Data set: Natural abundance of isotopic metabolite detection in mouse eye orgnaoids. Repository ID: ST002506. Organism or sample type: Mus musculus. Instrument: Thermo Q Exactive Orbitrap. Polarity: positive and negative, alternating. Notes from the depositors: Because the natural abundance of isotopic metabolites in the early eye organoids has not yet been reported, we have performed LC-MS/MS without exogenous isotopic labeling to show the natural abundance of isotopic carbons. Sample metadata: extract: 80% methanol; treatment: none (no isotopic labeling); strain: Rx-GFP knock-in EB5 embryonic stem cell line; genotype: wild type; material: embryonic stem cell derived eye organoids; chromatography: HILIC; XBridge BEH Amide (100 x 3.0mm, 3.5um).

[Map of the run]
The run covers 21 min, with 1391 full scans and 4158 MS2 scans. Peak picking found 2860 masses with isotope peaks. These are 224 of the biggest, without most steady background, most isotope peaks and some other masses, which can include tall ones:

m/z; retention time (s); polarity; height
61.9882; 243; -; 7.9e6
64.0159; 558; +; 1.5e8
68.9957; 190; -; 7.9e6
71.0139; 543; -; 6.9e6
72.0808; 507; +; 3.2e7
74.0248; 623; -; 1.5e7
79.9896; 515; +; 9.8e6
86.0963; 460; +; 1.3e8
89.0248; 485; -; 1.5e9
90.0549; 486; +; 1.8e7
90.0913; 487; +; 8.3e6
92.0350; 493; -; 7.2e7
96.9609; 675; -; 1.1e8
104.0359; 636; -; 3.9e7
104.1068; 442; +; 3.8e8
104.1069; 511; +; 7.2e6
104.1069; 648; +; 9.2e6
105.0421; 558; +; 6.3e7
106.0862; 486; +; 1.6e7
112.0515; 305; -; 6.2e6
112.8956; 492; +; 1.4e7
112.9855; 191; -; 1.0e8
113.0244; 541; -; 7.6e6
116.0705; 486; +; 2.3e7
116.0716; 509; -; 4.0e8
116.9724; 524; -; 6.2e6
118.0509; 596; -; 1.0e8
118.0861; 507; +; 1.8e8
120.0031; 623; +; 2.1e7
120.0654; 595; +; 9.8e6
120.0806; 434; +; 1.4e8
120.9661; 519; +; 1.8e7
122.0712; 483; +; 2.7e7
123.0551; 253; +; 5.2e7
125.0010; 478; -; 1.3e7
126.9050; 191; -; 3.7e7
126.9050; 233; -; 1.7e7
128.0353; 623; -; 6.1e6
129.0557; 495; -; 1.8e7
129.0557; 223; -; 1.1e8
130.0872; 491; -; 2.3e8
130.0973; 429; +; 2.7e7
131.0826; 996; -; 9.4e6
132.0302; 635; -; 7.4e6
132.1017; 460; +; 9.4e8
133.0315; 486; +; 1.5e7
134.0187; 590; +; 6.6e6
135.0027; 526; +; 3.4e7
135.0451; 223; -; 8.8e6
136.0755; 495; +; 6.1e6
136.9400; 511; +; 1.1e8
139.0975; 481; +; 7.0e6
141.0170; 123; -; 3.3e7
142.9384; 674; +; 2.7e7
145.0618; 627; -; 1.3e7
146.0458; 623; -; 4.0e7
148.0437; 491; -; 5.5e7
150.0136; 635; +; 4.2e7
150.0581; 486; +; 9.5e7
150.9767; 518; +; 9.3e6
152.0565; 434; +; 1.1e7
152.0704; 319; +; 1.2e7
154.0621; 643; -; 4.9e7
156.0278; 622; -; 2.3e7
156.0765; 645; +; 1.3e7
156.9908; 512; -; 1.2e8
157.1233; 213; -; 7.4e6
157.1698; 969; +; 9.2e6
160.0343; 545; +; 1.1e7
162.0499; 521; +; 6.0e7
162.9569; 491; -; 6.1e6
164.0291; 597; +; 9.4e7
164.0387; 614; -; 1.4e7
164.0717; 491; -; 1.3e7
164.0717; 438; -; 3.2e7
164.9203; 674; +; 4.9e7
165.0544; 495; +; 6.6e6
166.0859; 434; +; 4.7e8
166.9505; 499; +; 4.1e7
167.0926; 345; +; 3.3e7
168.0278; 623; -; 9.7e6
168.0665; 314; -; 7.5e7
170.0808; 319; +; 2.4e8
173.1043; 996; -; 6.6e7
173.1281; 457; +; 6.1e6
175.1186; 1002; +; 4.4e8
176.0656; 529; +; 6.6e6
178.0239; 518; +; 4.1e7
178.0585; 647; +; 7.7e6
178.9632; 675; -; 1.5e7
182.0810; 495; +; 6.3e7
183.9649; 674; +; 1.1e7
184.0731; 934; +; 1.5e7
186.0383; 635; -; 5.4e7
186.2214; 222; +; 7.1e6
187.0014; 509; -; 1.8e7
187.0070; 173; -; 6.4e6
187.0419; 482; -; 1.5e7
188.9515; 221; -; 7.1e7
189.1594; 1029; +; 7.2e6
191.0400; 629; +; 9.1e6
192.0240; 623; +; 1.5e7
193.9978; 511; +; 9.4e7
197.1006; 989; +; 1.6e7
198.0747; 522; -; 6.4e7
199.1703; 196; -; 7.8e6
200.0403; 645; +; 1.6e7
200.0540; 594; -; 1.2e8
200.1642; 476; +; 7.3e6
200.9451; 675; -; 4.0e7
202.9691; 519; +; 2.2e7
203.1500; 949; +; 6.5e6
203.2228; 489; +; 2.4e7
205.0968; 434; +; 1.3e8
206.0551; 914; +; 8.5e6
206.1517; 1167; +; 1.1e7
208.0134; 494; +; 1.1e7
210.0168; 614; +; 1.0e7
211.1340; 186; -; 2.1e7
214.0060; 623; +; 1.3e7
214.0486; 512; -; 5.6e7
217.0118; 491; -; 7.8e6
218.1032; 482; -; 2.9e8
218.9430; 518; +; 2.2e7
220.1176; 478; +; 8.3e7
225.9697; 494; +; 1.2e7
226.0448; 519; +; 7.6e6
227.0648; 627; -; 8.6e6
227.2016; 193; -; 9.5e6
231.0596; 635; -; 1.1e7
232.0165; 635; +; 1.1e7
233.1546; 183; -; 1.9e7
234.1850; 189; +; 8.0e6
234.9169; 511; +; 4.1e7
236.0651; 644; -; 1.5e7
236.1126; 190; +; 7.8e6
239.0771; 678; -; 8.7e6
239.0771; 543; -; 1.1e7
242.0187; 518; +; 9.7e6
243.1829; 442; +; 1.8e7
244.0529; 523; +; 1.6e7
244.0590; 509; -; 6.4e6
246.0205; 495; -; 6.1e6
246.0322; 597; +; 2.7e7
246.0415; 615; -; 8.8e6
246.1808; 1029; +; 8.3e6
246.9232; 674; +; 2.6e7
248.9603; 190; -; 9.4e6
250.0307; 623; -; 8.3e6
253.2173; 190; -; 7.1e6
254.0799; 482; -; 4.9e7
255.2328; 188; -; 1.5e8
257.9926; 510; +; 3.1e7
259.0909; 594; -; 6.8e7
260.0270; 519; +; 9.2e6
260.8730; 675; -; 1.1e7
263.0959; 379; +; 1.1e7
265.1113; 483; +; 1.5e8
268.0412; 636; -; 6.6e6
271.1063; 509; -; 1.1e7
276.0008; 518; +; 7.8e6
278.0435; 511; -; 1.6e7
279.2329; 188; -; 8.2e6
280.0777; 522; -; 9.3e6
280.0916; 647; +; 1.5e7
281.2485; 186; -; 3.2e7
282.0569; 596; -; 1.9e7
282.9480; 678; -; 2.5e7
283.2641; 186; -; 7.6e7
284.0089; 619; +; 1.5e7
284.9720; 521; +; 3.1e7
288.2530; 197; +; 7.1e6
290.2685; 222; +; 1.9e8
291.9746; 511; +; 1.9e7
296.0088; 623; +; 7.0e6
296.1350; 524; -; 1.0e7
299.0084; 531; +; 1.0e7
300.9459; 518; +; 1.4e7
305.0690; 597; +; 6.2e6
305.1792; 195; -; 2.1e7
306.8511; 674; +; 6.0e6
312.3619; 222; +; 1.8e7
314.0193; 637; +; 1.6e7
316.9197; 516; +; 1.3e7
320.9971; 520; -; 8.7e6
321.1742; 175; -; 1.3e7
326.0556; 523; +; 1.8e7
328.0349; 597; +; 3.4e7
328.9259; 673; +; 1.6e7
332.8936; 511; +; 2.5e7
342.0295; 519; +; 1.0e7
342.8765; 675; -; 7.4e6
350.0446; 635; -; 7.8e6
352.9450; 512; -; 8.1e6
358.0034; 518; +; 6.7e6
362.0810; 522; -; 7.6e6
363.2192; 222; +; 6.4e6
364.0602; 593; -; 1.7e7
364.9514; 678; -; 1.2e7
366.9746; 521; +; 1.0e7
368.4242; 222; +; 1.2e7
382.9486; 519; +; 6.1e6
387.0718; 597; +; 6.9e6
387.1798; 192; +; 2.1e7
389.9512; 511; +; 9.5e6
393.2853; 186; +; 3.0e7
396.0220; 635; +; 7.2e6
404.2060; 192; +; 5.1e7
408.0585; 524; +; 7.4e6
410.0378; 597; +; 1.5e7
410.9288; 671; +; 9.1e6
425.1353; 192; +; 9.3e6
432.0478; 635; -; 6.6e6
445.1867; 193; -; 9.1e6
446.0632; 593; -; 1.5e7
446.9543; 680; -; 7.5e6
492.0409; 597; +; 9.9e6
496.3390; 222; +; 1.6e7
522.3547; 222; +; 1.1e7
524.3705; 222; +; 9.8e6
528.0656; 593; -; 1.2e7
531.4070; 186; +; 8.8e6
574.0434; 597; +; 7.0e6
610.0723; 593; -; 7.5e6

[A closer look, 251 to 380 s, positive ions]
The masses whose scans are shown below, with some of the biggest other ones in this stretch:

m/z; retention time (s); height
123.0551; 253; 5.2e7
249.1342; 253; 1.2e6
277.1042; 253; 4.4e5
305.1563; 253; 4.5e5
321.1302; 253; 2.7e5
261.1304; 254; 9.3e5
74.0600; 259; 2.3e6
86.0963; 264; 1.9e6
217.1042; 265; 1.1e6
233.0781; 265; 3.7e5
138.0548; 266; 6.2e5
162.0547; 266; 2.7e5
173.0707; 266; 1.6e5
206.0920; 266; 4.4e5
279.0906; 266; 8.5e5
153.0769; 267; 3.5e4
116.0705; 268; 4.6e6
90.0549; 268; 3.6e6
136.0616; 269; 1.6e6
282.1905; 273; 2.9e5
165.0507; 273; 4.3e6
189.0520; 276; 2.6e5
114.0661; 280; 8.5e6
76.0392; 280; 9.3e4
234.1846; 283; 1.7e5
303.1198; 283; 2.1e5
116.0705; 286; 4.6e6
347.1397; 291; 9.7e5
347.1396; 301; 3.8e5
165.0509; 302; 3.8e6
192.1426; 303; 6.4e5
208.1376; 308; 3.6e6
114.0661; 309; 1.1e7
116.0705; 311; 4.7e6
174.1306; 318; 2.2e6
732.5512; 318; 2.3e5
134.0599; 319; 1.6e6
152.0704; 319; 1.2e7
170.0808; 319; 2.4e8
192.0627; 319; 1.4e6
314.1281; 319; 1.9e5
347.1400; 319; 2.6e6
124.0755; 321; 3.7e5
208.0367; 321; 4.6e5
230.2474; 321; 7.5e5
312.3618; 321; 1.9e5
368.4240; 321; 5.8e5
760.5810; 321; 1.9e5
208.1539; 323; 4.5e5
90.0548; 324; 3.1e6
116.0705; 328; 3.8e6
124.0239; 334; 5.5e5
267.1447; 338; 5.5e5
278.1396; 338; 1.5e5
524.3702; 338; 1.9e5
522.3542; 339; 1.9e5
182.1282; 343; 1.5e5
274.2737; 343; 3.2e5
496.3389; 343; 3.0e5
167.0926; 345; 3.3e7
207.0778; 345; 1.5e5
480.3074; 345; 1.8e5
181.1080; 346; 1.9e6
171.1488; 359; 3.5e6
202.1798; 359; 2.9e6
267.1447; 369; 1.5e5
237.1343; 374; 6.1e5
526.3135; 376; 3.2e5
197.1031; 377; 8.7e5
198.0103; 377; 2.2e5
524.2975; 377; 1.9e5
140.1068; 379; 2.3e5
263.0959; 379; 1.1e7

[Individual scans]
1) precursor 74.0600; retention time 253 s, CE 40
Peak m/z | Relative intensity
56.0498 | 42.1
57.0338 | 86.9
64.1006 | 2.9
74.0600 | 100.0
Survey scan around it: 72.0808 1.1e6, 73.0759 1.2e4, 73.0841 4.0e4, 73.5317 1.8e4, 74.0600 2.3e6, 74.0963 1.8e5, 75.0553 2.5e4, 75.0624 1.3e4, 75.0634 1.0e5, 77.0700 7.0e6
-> C3H8NO+; most likely C3H7NO as [M+H]+. No structure assigned.
Peak assignments:
  74.0600 C3H8NO+ (precursor)
  57.0338 C3H5O+ loss of NH3
  56.0498 C3H6N+ loss of H2O
Chance of each structure for C3H7NO [M+H]+:
  37% Propanamide, CCC(N)=O
  20% Aminoacetone, CC(=O)CN
  43% none of these

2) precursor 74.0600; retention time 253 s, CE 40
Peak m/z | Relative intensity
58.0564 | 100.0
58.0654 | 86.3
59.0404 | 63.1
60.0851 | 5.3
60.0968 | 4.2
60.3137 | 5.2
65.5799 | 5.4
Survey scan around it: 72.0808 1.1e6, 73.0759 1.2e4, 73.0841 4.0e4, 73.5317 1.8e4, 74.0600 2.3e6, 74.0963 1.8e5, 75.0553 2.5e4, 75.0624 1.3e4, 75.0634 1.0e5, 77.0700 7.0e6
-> Ion formula C3H8NO+; adduct and structure open. Some main peaks are unassigned, so the spectrum may be mixed.

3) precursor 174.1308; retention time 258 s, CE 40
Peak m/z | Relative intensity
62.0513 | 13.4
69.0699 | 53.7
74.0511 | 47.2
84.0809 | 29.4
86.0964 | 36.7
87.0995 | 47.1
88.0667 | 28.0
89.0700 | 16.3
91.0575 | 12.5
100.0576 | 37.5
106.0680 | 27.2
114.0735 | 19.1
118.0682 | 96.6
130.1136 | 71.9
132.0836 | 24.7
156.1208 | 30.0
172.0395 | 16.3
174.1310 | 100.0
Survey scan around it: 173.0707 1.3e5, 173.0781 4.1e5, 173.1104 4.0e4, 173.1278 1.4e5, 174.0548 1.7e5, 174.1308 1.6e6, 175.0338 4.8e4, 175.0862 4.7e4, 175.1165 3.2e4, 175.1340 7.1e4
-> Best ion formula, uncertain: C9H20NS+. The call may need more than this one scan.

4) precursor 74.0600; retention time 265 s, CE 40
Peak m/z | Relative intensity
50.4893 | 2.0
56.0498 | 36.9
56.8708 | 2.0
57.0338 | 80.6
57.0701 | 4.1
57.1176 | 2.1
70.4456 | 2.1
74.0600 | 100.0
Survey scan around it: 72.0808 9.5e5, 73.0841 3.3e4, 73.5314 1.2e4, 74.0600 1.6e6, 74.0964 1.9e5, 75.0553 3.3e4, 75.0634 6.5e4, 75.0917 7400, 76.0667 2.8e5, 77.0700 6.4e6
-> C3H8NO+; most likely C3H7NO as [M+H]+. No structure assigned.
Peak assignments:
  74.0600 C3H8NO+ (precursor)
  57.0338 C3H5O+ loss of NH3
  56.0498 C3H6N+ loss of H2O
Chance of each structure for C3H7NO [M+H]+:
  37% Propanamide, CCC(N)=O
  20% Aminoacetone, CC(=O)CN
  43% none of these

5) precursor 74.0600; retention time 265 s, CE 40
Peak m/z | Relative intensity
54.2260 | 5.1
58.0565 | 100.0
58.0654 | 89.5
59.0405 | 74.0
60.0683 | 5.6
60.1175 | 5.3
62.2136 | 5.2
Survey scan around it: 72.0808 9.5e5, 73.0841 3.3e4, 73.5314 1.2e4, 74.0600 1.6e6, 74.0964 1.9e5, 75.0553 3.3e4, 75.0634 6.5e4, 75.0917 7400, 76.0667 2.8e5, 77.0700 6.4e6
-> Ion formula C3H8NO+; adduct and structure open. Some main peaks are unassigned, so the spectrum may be mixed.

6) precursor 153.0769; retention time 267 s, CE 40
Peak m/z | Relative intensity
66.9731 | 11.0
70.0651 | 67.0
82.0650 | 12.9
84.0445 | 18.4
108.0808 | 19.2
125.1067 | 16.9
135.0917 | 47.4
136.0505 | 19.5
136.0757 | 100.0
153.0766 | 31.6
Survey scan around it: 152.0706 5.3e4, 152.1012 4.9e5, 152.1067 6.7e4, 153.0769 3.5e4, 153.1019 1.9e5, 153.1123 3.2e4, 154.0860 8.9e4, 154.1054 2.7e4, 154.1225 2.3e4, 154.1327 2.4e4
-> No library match. No confident formula. Low-mass fragments fit 136.0757 C8H10NO+, 108.0808 C7H10N+, 84.0445 C4H6NO+, 82.0650 C5H8N+, 70.0651 C4H8N+. Commonly read as 136.0757 (tyrosine immonium), 84.0445 (glutamate or glutamine fragment), 70.0651 (proline immonium), though other structures fit. The spectrum may be mixed.

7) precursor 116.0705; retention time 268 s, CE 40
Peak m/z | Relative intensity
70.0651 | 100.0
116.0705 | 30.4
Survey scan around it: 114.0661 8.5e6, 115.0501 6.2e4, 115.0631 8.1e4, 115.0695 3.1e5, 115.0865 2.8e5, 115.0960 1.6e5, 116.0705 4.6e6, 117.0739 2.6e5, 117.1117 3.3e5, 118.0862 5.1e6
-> Ion formula C5H10NO2+; adduct and structure open. Likely class: Carboxylic acids and derivatives. A better scan would help confirm this.
Peak assignments:
  116.0705 C5H10NO2+ (precursor)
  70.0651 C4H8N+ loss of CH2O2
Chance of each structure for C5H9NO2 [M+H]+:
  31% Proline, O=C(O)C1CCCN1
  3% Allylglycine, C=CCC(N)C(=O)O
  66% none of these

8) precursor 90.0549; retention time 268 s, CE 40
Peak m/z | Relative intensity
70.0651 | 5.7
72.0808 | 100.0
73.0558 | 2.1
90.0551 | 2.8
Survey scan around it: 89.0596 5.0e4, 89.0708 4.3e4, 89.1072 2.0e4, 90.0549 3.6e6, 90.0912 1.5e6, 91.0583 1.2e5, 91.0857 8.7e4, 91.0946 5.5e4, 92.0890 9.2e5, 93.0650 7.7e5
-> Best ion formula, uncertain: C3H8NO2+. Some main peaks are unassigned, so the spectrum may be mixed.

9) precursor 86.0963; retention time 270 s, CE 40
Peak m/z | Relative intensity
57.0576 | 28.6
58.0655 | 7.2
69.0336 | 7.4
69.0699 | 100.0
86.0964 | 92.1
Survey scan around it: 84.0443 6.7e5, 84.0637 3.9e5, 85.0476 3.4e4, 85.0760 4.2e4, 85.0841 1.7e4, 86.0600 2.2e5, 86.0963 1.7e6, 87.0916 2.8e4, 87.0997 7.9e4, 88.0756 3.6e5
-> C5H12N+; most likely C5H11N as [M+H]+. No structure assigned.
Peak assignments:
  86.0964 C5H12N+ (precursor)
  69.0699 C5H9+ loss of NH3
  58.0655 C3H8N+ loss of C2H4

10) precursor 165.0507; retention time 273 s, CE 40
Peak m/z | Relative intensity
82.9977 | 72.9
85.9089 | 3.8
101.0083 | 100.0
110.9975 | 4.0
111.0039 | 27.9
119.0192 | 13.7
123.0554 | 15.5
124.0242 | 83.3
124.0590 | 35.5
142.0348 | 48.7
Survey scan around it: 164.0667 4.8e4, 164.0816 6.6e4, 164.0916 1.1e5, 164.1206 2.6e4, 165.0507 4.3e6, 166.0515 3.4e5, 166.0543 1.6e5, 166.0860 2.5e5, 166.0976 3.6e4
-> Likely magnesium adduct ion: MgC6H9N2O2+.

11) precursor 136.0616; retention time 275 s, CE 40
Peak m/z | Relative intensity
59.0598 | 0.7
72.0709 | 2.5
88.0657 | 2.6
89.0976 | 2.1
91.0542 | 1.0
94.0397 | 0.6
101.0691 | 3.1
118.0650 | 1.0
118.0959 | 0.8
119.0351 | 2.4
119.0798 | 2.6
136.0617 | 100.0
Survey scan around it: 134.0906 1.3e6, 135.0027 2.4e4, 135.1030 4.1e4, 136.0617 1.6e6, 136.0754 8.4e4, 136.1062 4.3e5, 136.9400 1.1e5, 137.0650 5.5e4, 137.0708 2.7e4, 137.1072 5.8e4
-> Ion formula C5H6N5+; adduct and structure open.

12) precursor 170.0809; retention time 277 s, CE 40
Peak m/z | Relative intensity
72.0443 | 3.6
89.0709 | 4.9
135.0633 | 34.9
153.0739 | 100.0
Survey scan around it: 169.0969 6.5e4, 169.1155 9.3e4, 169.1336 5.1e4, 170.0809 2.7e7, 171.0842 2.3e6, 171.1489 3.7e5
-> Best ion formula, uncertain: C8H12NO3+. This ion alone may not settle the call. Some main peaks are unassigned, so the spectrum may be mixed.

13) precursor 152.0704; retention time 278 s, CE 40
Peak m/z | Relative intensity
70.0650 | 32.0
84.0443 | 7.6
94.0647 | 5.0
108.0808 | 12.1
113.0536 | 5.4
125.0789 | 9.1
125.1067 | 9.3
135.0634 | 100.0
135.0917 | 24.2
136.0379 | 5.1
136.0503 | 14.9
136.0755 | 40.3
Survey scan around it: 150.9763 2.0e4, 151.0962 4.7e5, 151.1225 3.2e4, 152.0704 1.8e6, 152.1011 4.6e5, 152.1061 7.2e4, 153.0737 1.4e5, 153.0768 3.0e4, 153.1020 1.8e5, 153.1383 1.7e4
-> Appears at about the same time as scan 12, and together they fit one molecule, C8H11NO3, as [M+H]+ there and [M+H-H2O]+ here. So this ion is probably C8H10NO2+.

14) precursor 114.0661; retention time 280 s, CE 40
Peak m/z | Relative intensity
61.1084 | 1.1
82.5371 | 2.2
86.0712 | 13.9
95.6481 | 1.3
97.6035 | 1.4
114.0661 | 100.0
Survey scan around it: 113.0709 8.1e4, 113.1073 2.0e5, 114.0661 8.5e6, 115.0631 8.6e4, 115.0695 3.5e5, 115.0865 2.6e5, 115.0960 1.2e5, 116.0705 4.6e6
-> C4H8N3O+; most likely C4H7N3O as [M+H]+. No structure assigned. A better scan would help confirm this.
Peak assignments:
  114.0661 C4H8N3O+ (precursor)
  86.0712 C3H8N3+ loss of CO
Chance of each structure for C4H7N3O [M+H]+:
  25% Creatinine, CN1CC(=O)NC1=N
  75% none of these

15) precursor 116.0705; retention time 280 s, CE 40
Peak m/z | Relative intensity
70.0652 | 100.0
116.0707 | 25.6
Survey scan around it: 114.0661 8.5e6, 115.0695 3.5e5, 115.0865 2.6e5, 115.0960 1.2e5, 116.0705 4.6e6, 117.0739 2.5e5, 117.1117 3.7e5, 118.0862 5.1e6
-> Ion formula C5H10NO2+; adduct and structure open. Likely class: Carboxylic acids and derivatives. A better scan would help confirm this.
Peak assignments:
  116.0707 C5H10NO2+ (precursor)
  70.0652 C4H8N+ loss of CH2O2
Chance of each structure for C5H9NO2 [M+H]+:
  31% Proline, O=C(O)C1CCCN1
  3% Allylglycine, C=CCC(N)C(=O)O
  66% none of these

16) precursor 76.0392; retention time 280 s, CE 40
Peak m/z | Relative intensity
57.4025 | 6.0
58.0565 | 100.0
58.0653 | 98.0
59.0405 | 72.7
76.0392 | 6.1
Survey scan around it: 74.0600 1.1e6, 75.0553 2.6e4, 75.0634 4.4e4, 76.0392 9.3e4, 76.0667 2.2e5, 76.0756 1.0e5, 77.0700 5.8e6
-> Ion formula C2H6NO2+; adduct and structure open. Some main peaks are unassigned, so the spectrum may be mixed. The spectrum may be mixed.

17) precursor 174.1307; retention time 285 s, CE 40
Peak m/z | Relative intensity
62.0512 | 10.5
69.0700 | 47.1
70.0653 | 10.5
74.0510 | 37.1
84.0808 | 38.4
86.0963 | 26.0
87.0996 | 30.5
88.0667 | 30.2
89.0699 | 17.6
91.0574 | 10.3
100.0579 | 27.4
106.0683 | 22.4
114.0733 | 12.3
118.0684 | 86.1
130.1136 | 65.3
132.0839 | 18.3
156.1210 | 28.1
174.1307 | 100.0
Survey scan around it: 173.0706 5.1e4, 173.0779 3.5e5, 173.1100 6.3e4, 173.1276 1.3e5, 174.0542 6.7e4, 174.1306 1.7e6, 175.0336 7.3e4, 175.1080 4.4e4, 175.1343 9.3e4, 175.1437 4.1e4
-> Best ion formula, uncertain: C9H20NS+. The call may need more than this one scan.

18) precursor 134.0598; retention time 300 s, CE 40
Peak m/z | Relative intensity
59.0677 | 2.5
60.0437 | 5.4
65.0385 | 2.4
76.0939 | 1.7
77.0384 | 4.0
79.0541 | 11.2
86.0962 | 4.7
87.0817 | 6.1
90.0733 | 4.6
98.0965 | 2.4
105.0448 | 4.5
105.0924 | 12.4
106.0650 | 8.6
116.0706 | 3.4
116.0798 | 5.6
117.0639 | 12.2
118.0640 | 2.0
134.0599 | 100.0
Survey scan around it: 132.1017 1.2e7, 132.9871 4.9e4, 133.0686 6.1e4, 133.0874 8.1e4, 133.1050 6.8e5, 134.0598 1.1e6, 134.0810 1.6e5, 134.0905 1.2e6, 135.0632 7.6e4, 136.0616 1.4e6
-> Ion formula C8H8NO+; adduct and structure open. The spectrum may be mixed.

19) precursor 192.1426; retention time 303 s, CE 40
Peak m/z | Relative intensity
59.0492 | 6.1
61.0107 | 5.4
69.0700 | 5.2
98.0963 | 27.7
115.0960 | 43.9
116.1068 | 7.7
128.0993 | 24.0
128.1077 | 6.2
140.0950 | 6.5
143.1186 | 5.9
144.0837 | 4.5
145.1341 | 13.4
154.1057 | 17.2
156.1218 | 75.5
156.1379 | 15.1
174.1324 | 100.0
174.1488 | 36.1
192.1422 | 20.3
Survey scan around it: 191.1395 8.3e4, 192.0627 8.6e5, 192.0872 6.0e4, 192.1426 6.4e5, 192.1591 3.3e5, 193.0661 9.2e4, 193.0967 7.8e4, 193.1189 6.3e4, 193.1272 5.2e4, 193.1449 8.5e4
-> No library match. No confident formula. Mass differences fit H2O to 174.1324, 2 H2O to 156.1218. Low-mass fragments fit 116.1068 C6H14NO+, 59.0492 C3H7O+. The spectrum may be mixed.

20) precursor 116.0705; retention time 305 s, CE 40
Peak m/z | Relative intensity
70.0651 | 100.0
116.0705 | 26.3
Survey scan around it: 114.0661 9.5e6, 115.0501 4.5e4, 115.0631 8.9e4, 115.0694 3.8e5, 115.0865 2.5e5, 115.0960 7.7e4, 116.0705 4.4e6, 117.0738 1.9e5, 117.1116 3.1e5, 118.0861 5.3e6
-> C5H10NO2+; most likely C5H9NO2 as [M+H]+. No structure assigned. Likely class: Carboxylic acids and derivatives. A better scan would help confirm this.
Peak assignments:
  116.0705 C5H10NO2+ (precursor)
  70.0651 C4H8N+ loss of CH2O2
Chance of each structure for C5H9NO2 [M+H]+:
  31% Proline, O=C(O)C1CCCN1
  3% Allylglycine, C=CCC(N)C(=O)O
  66% none of these

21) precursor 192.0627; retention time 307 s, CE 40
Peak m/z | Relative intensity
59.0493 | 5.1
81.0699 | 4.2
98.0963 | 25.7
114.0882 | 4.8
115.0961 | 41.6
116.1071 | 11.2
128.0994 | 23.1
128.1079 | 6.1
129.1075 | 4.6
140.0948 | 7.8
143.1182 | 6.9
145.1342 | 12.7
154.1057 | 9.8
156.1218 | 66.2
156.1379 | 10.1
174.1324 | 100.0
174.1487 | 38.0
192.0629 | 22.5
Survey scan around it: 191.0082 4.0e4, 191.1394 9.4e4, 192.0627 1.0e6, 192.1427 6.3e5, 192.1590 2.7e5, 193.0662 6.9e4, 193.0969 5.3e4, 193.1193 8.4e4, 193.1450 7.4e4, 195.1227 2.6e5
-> This mass peaks at the same time as that of scan 12, and the two masses fit one molecule, C8H11NO3, as [M+H]+ there and [M+Na]+ here. The ion is then C8H11NNaO3+.

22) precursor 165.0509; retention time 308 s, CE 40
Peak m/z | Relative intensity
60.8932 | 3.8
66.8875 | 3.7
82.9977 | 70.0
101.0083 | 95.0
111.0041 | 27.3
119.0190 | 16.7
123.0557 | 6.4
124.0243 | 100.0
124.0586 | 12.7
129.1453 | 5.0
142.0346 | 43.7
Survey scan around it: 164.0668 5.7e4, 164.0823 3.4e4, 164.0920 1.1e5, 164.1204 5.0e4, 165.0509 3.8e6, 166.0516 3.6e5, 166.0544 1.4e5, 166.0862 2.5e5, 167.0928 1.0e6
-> Likely magnesium adduct ion: MgC6H9N2O2+.

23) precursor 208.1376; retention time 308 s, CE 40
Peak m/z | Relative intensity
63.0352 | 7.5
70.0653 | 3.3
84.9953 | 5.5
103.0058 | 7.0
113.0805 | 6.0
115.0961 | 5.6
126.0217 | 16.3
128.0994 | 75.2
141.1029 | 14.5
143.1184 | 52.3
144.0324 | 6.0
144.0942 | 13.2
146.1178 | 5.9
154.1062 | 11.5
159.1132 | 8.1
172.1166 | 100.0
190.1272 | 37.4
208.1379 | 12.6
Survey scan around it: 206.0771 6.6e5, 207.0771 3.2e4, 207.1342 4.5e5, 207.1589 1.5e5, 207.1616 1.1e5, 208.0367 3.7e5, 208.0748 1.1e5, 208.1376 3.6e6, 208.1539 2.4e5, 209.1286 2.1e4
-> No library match. No confident formula. Mass differences fit H2O to 190.1272, 2 H2O to 172.1166, 3 H2O to 154.1062. Low-mass fragments fit 146.1178 C7H16NO2+.

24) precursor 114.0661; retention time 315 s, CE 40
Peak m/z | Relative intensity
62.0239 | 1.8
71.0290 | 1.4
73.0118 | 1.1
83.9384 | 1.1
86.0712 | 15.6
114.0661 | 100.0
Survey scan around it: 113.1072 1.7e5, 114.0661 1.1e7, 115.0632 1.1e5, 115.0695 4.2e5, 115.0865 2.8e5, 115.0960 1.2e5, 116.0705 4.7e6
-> C4H8N3O+; most likely C4H7N3O as [M+H]+. No structure assigned.
Peak assignments:
  114.0661 C4H8N3O+ (precursor)
  86.0712 C3H8N3+ loss of CO
Chance of each structure for C4H7N3O [M+H]+:
  11% Creatinine, CN1CC(=O)NC1=N
  89% none of these

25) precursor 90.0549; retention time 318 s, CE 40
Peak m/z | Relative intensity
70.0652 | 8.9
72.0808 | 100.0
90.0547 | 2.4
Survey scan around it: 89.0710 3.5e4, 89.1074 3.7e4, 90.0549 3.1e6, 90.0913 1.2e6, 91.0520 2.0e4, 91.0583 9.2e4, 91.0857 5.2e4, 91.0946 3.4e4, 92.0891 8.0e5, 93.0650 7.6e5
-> Best ion formula, uncertain: C3H8NO2+. Some main peaks are unassigned, so the spectrum may be mixed.

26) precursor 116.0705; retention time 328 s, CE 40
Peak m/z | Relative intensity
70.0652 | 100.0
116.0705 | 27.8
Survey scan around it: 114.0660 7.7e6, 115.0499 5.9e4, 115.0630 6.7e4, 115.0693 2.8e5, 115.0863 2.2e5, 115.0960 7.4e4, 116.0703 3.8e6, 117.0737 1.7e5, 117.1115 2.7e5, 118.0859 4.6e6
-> C5H10NO2+; most likely C5H9NO2 as [M+H]+. No structure assigned. Likely class: Carboxylic acids and derivatives.
Peak assignments:
  116.0705 C5H10NO2+ (precursor)
  70.0652 C4H8N+ loss of CH2O2
Chance of each structure for C5H9NO2 [M+H]+:
  34% Proline, O=C(O)C1CCCN1
  3% Allylglycine, C=CCC(N)C(=O)O
  63% none of these

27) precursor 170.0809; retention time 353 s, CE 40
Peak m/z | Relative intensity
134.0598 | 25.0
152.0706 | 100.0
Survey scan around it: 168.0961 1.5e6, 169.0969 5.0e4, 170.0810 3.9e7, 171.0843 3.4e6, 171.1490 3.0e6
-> [M+H]+ of C8H11NO3, probably pyridoxine, Cc1ncc(CO)c(CO)c1O. Likely class: Pyridines and derivatives.
Peak assignments:
  152.0706 C8H10NO2+ loss of H2O
  134.0598 C8H8NO+ loss of 2 H2O
Chance of each structure for C8H11NO3 [M+H]+:
  71% pyridoxine, Cc1ncc(CO)c(CO)c1O
  6% 5,6-bis(hydroxymethyl)-2-methylpyridin-3-ol, Cc1nc(CO)c(CO)cc1O
  6% 3,5-bis(hydroxymethyl)-6-methyl-1H-pyridin-2-one, Cc1[nH]c(=O)c(CO)cc1CO
  17% none of these

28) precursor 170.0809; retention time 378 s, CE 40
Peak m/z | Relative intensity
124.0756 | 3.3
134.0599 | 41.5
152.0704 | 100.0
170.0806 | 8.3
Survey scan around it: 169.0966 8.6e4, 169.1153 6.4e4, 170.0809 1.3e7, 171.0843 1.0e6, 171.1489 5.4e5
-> [M+H]+ of C8H11NO3: pyridoxine, Cc1ncc(CO)c(CO)c1O. Likely class: Pyridines and derivatives.
Peak assignments:
  170.0806 C8H12NO3+ (precursor)
  152.0704 C8H10NO2+ loss of H2O
  134.0599 C8H8NO+ loss of 2 H2O
Chance of each structure for C8H11NO3 [M+H]+:
  91% pyridoxine, Cc1ncc(CO)c(CO)c1O
  9% none of these

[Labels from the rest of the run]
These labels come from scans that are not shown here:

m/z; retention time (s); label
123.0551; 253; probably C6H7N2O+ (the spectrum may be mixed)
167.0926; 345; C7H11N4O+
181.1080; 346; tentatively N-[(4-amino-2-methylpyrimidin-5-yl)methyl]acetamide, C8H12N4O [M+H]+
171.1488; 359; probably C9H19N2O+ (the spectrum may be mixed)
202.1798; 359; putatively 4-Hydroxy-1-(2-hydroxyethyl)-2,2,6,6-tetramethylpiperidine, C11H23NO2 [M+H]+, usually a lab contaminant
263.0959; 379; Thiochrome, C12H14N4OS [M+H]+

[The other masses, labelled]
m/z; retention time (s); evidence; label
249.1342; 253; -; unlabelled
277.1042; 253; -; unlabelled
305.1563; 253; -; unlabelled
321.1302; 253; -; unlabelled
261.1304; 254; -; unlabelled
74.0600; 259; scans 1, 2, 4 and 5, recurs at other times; probably C3H7NO [M+H]+ (perhaps background, or a peak's tail)
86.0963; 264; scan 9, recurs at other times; probably C5H11N [M+H]+ (perhaps background, or a peak's tail)
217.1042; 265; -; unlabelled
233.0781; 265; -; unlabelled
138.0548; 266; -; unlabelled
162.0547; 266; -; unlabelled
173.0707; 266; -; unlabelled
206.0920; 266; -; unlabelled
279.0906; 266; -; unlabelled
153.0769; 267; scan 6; unlabelled
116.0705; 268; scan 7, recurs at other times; probably C5H10NO2+ (perhaps background, or a peak's tail)
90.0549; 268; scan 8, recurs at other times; tentatively C3H8NO2+ (the spectrum may be mixed) (perhaps background, or a peak's tail)
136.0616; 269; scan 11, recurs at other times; probably C5H6N5+ (perhaps background, or a peak's tail)
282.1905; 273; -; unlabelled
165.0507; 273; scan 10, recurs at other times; probably a magnesium adduct ion (perhaps background, or a peak's tail)
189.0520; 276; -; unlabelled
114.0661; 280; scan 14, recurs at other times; probably C4H7N3O [M+H]+ (perhaps background, or a peak's tail)
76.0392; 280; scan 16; probably C2H6NO2+ (the spectrum may be mixed)
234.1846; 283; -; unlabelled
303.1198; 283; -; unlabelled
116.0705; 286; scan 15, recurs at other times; probably C5H10NO2+ (perhaps background, or a peak's tail)
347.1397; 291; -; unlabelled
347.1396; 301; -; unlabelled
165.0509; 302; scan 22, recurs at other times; probably a magnesium adduct ion (perhaps background, or a peak's tail)
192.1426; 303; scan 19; unlabelled
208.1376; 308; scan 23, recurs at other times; unlabelled (perhaps background, or a peak's tail)
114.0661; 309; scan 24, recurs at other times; probably C4H7N3O [M+H]+ (perhaps background, or a peak's tail)
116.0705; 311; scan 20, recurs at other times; probably C5H9NO2 [M+H]+ (perhaps background, or a peak's tail)
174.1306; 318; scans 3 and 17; tentatively C9H20NS+
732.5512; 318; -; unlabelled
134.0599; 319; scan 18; probably C8H8NO+ (the spectrum may be mixed)
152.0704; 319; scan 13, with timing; probably [M+H-H2O]+ of the molecule that gives 170.0808 (likely pyridoxine)
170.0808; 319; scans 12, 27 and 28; likely pyridoxine, C8H11NO3 [M+H]+
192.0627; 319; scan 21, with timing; probably [M+Na]+ of the molecule that gives 170.0808 (likely pyridoxine)
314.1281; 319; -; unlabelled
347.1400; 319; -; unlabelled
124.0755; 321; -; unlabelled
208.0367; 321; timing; probably [M+K]+ of the molecule that gives 170.0808 (likely pyridoxine)
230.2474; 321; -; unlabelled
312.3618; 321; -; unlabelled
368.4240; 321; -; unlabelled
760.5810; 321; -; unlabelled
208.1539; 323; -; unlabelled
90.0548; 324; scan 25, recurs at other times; tentatively C3H8NO2+ (the spectrum may be mixed) (perhaps background, or a peak's tail)
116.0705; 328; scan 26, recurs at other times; probably C5H9NO2 [M+H]+ (perhaps background, or a peak's tail)
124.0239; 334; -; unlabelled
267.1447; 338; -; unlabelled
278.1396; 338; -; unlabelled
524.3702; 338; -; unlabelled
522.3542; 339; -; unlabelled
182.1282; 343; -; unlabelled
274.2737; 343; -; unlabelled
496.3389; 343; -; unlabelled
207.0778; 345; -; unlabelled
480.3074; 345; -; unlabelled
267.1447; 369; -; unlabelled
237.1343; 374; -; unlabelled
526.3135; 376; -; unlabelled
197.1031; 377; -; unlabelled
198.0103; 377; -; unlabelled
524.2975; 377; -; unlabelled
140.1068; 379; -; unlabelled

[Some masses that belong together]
- At 319 s, 4 masses probably come from one molecule, likely pyridoxine (C8H11NO3): 170.0808 [M+H]+, 192.0627 [M+Na]+, 208.0367 [M+K]+ and 152.0704 [M+H-H2O]+.